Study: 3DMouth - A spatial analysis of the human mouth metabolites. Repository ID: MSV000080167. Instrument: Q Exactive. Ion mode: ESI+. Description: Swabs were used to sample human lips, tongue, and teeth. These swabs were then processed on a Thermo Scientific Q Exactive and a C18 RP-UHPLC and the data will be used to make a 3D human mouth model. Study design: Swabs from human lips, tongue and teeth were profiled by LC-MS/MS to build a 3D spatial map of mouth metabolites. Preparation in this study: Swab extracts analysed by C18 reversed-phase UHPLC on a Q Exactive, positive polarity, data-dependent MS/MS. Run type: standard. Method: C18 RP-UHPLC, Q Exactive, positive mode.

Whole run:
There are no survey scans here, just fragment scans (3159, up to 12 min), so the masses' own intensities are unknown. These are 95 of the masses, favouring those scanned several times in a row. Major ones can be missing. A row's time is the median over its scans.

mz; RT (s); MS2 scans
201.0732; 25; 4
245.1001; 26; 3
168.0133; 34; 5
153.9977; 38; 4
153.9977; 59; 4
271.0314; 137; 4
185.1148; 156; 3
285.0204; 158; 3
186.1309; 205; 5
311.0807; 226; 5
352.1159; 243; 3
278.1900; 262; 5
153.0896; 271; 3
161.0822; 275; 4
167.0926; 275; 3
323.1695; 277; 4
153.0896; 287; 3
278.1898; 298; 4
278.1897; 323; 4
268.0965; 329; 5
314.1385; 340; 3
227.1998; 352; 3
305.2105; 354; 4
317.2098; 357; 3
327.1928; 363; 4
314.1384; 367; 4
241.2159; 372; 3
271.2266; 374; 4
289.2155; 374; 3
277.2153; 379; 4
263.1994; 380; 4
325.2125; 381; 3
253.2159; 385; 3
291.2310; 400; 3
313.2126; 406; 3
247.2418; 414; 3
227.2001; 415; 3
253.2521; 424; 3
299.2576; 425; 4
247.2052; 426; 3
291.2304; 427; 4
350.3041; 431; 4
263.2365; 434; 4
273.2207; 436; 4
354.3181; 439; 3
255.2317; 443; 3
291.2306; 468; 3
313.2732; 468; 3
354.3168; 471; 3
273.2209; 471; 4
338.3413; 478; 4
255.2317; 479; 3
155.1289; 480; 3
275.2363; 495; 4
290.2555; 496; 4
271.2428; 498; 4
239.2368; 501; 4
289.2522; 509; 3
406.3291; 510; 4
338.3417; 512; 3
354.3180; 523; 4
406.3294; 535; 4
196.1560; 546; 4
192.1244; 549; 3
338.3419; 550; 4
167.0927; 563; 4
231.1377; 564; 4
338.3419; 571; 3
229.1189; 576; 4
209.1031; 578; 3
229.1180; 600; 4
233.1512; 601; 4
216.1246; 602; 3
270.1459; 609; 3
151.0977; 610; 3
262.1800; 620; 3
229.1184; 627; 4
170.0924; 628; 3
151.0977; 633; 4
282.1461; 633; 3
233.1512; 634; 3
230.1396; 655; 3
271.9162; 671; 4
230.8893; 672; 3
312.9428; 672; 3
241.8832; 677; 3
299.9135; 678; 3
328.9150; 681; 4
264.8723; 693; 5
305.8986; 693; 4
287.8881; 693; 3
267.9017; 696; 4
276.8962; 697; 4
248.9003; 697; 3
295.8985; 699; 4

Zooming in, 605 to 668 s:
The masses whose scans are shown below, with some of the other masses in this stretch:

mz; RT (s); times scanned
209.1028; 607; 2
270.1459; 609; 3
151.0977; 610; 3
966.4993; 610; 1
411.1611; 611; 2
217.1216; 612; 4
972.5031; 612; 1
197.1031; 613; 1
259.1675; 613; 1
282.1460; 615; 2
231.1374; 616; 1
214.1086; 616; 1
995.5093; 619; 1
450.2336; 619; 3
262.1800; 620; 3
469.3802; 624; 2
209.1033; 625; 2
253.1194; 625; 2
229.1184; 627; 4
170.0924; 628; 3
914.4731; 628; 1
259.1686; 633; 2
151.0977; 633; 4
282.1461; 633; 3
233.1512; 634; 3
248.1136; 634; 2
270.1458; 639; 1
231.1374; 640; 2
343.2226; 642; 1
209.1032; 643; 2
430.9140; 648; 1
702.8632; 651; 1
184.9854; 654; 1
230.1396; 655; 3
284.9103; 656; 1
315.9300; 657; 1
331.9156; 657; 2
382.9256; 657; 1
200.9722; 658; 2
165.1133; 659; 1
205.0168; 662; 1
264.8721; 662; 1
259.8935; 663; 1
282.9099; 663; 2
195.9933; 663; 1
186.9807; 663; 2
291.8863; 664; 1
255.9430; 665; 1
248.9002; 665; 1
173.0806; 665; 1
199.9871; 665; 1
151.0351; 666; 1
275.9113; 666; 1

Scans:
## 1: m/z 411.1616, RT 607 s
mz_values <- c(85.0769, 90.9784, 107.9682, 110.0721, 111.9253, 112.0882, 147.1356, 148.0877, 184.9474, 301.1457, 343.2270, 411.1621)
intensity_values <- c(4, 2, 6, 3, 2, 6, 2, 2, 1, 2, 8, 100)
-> Ion formula probably C18H28NaO9+. Another ion of the same compound would help confirm this.

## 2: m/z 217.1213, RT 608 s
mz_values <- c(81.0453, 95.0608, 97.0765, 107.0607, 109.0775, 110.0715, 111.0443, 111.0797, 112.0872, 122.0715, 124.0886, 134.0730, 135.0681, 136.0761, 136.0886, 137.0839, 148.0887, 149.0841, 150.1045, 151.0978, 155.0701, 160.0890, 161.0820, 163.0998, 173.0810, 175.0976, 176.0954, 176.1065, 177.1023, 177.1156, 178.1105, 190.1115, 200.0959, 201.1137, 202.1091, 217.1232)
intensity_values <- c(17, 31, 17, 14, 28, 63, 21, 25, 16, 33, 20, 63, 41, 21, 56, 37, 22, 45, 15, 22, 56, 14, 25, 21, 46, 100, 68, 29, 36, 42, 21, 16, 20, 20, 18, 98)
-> Losses from the precursor: NH3 to 200.0959, HCN to 190.1115. By mass alone: 122.0715 C6H8N3+, 112.0872 C5H10N3+, 110.0715 C5H8N3+, 97.0765 C5H9N2+, 95.0608 C5H7N2+, 81.0453 C4H5N2+.

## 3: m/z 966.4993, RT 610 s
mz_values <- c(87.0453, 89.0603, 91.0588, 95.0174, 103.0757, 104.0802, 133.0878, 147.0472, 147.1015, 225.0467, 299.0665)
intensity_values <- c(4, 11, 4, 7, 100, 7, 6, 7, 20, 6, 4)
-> By mass alone: 103.0757 C5H11O2+, 89.0603 C4H9O2+.

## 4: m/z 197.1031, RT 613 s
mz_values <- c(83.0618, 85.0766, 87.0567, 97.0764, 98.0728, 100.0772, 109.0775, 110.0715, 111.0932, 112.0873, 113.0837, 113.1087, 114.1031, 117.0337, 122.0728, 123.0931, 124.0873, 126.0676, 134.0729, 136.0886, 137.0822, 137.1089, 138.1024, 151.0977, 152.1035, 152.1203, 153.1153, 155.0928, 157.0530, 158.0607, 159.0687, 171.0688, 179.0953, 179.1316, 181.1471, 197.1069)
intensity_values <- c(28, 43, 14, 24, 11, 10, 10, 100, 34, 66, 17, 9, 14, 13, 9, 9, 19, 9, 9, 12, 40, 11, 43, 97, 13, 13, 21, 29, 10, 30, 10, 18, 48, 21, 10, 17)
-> C8H13N4O2+; most likely C8H12N4O2 as [M+H]+. No structure assigned. Estimated probability 0.83.
Ranked candidates for C8H12N4O2 [M+H]+:
  2-acetamido-3-(1H-imidazol-5-yl)propanamide, CC(=O)NC(Cc1cnc[nH]1)C(N)=O: 9%
  N-acetyl-2-amino-3-(1H-imidazol-5-yl)propanamide, CC(=O)NC(=O)C(N)Cc1cnc[nH]1: 6%
  CC(=N)NC(Cc1cnc[nH]1)C(=O)O (in silico): 3%
  not listed: 82%
Peak formulas, by exact mass:
  85.0766 C4H9N2+ (loss of C4H4N2O2)
  97.0764 C5H9N2+ (loss of C3H4N2O2)
  110.0715 C5H8N3+ (loss of C3H5NO2)
  112.0873 C5H10N3+ (loss of C3H3NO2)
  113.1087 C6H13N2+ (loss of C2N2O2)
  114.1031 C5H12N3+ (loss of C3HNO2)
  124.0873 C6H10N3+ (loss of C2H3NO2)
  137.0822 C6H9N4+ (loss of C2H4O2)
  138.1024 C7H12N3+ (loss of CHNO2)
  151.0977 C7H11N4+ (loss of CH2O2)
  155.0928 C6H11N4O+ (loss of C2H2O)

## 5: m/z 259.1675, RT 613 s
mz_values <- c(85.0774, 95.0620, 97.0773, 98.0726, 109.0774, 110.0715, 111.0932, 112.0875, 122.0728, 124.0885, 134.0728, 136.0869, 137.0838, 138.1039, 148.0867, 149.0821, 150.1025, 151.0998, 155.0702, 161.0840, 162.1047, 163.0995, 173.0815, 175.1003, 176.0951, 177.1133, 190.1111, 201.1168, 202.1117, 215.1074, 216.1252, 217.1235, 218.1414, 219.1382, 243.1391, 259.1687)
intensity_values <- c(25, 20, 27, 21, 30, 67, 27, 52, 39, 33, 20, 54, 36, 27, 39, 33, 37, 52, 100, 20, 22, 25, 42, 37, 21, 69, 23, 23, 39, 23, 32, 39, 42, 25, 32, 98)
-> By mass alone: 150.1025 C8H12N3+, 148.0867 C8H10N3+, 136.0869 C7H10N3+, 110.0715 C5H8N3+.

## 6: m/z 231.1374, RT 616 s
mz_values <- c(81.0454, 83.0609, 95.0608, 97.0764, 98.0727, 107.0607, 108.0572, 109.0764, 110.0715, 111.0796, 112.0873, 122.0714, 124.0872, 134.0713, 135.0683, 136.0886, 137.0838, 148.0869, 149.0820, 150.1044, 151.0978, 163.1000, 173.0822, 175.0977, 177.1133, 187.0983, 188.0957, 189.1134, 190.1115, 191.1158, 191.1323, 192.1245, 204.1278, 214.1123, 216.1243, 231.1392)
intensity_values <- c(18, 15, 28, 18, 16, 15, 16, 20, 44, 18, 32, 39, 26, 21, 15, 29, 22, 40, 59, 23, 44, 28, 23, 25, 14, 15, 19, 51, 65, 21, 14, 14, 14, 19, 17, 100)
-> Losses from the precursor: NH3 to 214.1123, HCN to 204.1278. By mass alone: 124.0872 C6H10N3+, 112.0873 C5H10N3+, 110.0715 C5H8N3+, 109.0764 C6H9N2+, 97.0764 C5H9N2+, 95.0608 C5H7N2+, 83.0609 C4H7N2+, 81.0454 C4H5N2+.

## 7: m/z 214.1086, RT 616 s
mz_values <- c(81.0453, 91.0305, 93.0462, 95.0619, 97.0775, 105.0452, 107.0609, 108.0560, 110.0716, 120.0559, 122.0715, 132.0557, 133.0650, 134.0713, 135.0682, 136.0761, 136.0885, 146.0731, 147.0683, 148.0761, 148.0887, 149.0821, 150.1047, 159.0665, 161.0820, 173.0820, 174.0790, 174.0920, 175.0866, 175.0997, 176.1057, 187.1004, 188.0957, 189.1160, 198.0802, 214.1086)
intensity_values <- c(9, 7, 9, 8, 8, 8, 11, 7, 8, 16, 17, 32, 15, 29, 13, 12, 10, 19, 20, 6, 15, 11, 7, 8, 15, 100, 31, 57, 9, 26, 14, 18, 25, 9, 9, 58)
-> The ion is C11H12N5+. This scan alone may not settle the call. Estimated probability 0.94.
Peak formulas, by exact mass:
  81.0453 C4H5N2+ (loss of C7H7N3)
  105.0452 C6H5N2+ (loss of C5H7N3)
  107.0609 C6H7N2+ (loss of C5H5N3)
  108.0560 C5H6N3+ (loss of C6H6N2)
  110.0716 C5H8N3+ (loss of C6H4N2)
  120.0559 C6H6N3+ (loss of C5H6N2)
  122.0715 C6H8N3+ (loss of C5H4N2)
  132.0557 C7H6N3+ (loss of C4H6N2)
  134.0713 C7H8N3+ (loss of C4H4N2)
  149.0821 C7H9N4+ (loss of C4H3N)
  159.0665 C8H7N4+ (loss of C3H5N)
  161.0820 C8H9N4+ (loss of C3H3N)
  173.0820 C9H9N4+ (loss of C2H3N)
  174.0790 C8H8N5+ (loss of C3H4)
  214.1086 C11H12N5+ (precursor)

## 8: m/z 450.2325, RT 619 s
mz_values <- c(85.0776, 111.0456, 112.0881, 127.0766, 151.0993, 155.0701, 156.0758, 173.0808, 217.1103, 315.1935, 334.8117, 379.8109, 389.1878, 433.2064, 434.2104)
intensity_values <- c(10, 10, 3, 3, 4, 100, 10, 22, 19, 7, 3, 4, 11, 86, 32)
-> [M+NH4]+ of C20H32O10, probably 1,4,7,14,17,20-hexaoxacyclohexacosane-8,13,21,26-tetrone, O=C1CCCCC(=O)OCCOCCOC(=O)CCCCC(=O)OCCOCCO1. Estimated probability 0.72.
Ranked candidates for C20H32O10 [M+NH4]+:
  1,4,7,14,17,20-hexaoxacyclohexacosane-8,13,21,26-tetrone, O=C1CCCCC(=O)OCCOCCOC(=O)CCCCC(=O)OCCOCCO1: 72%
  not listed: 28%
Peak formulas, by exact mass:
  155.0701 C8H11O3+
  173.0808 C8H13O4+
  217.1103 C13H15NO2+•
  433.2064 C20H33O10+ (loss of NH3)

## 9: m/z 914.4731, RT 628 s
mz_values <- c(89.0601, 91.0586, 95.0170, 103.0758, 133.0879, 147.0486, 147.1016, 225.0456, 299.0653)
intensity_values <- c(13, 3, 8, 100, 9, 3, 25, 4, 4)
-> By mass alone: 103.0758 C5H11O2+, 89.0601 C4H9O2+.

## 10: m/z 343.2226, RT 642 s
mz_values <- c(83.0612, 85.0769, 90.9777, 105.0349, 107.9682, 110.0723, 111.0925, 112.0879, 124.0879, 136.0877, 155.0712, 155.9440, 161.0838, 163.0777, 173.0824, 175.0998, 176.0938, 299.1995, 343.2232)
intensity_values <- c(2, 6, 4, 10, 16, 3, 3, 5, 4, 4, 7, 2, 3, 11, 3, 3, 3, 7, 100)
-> By mass alone: 155.0712 C8H11O3+, 111.0925 C6H11N2+, 85.0769 C4H9N2+, 83.0612 C4H7N2+.

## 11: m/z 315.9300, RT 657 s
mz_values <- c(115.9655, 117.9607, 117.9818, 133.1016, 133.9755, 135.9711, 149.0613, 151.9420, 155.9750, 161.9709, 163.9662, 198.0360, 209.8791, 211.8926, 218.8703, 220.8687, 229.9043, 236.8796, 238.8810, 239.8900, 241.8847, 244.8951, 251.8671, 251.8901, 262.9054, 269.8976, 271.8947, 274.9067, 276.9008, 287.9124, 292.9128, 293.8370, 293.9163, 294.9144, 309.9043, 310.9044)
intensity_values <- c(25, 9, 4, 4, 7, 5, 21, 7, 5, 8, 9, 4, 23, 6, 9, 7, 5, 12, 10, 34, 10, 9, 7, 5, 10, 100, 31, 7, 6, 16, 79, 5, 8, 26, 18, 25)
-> Likely inorganic or metal-containing ion. Estimated probability 0.65.

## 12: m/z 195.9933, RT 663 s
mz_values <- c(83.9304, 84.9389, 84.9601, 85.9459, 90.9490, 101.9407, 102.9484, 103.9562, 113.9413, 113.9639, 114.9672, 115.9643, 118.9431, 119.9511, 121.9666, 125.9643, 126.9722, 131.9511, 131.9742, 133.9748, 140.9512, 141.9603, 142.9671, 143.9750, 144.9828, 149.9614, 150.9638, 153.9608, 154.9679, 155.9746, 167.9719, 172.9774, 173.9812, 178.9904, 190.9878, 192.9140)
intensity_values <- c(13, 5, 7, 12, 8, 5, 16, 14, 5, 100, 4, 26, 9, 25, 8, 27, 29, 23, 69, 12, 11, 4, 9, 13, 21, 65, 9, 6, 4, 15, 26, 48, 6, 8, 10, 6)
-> Likely inorganic or metal-containing ion. Estimated probability 0.80.

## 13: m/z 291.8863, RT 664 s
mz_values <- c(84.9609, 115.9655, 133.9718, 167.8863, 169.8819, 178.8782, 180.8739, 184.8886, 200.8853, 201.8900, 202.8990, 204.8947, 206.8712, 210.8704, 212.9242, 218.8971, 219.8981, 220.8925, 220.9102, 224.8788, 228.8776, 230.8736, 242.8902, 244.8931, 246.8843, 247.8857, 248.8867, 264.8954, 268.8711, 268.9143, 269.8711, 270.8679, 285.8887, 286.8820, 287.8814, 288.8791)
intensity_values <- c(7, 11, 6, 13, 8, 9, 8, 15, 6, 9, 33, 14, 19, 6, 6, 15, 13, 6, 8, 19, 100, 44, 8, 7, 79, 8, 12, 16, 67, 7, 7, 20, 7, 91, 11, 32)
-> Likely inorganic or metal-containing ion. Estimated probability 0.80.

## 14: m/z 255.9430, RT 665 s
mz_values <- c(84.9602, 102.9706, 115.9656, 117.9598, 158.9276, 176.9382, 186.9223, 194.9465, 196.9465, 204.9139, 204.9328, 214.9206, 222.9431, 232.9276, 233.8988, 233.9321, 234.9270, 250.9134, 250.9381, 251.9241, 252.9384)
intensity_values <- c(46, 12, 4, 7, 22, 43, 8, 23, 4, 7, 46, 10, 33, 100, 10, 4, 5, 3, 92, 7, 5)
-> Likely inorganic or metal-containing ion. Estimated probability 0.80.

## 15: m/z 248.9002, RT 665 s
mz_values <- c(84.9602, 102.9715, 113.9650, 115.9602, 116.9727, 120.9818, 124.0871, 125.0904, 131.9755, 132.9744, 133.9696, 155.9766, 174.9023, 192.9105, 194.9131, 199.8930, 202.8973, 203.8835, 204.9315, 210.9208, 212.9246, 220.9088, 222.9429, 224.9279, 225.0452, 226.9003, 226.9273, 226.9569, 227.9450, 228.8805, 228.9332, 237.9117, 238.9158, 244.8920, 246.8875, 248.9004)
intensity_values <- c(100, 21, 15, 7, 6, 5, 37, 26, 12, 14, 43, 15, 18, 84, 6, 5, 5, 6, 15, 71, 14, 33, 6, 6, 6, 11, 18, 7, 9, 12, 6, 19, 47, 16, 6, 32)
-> Likely inorganic or metal-containing ion. Estimated probability 0.80.

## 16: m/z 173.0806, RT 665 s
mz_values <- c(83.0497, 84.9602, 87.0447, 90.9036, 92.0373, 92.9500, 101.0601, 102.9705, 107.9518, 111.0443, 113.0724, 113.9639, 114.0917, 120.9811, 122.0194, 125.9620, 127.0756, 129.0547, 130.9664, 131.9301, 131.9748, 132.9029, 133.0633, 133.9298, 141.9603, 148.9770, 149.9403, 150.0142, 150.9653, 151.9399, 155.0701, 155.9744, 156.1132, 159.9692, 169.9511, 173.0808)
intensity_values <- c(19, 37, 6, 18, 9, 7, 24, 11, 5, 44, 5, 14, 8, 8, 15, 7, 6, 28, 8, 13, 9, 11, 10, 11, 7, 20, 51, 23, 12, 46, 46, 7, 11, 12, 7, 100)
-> The ion is C8H13O4+. This scan alone may not settle the call. Some main peaks are unassigned, so the spectrum may be mixed.

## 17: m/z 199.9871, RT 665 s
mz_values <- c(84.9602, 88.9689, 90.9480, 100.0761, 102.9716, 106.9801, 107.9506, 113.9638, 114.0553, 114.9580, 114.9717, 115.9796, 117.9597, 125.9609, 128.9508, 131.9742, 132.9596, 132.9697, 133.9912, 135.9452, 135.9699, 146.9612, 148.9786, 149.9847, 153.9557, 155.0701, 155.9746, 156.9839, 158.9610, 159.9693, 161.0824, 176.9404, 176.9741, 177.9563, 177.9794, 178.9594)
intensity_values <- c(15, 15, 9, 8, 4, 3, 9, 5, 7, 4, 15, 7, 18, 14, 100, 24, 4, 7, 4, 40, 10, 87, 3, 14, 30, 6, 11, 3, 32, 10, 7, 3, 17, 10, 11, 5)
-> Likely inorganic or metal-containing ion. Estimated probability 0.80.

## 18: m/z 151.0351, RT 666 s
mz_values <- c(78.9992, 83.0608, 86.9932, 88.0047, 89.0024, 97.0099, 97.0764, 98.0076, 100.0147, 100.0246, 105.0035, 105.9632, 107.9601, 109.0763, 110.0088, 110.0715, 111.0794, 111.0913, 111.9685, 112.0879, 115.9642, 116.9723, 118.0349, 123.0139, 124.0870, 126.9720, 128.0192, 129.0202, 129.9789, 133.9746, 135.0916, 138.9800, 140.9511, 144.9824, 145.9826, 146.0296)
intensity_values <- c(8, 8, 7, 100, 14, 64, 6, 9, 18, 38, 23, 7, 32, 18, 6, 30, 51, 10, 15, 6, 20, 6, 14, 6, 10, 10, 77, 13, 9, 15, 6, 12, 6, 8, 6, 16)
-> No annotation.

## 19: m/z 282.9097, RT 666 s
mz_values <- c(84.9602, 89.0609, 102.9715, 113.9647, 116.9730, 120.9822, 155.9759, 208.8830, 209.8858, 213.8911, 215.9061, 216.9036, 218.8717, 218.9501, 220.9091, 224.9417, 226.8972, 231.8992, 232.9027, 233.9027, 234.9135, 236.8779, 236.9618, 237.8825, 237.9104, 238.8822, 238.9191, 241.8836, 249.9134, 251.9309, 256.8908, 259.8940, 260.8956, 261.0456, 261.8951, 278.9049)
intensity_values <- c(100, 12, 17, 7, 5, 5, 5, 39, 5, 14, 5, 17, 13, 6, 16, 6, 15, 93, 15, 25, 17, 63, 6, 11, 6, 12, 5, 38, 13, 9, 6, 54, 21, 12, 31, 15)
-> Likely inorganic or metal-containing ion. Estimated probability 0.80.

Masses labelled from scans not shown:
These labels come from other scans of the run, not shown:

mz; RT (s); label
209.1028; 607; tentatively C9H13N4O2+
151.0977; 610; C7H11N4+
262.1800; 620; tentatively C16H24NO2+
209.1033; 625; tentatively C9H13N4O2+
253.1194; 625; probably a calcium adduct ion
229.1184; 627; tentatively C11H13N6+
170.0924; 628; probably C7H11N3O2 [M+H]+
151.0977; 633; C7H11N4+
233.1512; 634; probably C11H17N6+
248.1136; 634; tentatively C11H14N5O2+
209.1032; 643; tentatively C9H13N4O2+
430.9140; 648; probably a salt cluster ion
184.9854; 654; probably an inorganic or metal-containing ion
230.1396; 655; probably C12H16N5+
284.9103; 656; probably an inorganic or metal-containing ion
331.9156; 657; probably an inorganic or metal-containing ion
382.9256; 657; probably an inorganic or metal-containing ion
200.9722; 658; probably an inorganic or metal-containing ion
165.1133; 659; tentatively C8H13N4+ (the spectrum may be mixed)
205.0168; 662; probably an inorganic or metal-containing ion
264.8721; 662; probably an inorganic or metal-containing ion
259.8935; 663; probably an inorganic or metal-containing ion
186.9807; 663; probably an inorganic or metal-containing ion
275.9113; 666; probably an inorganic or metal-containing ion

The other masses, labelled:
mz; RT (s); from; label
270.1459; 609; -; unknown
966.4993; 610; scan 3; unknown
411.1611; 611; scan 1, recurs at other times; tentatively C18H28NaO9+ (perhaps background, or a peak's tail)
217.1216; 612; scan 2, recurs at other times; unknown (perhaps background, or a peak's tail)
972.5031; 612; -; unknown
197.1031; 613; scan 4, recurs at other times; probably C8H12N4O2 [M+H]+ (perhaps background, or a peak's tail)
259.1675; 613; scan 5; unknown
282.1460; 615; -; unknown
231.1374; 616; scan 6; unknown
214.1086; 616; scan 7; probably C11H12N5+
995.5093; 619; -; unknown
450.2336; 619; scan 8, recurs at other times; likely 1,4,7,14,17,20-hexaoxacyclohexacosane-8,13,21,26-tetrone, C20H32O10 [M+NH4]+, usually a lab contaminant (perhaps background, or a peak's tail)
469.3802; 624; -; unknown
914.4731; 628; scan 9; unknown
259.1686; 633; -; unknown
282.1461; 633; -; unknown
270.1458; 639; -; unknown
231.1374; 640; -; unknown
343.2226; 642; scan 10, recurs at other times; unknown (perhaps background, or a peak's tail)
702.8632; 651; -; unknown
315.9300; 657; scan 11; probably an inorganic or metal-containing ion
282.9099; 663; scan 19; probably an inorganic or metal-containing ion
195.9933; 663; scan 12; probably an inorganic or metal-containing ion
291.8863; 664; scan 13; probably an inorganic or metal-containing ion
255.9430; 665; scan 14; probably an inorganic or metal-containing ion
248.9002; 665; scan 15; probably an inorganic or metal-containing ion
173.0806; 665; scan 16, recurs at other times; probably C8H13O4+ (the spectrum may be mixed) (perhaps background, or a peak's tail)
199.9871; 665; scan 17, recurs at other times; probably an inorganic or metal-containing ion (perhaps background, or a peak's tail)
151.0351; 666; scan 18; unknown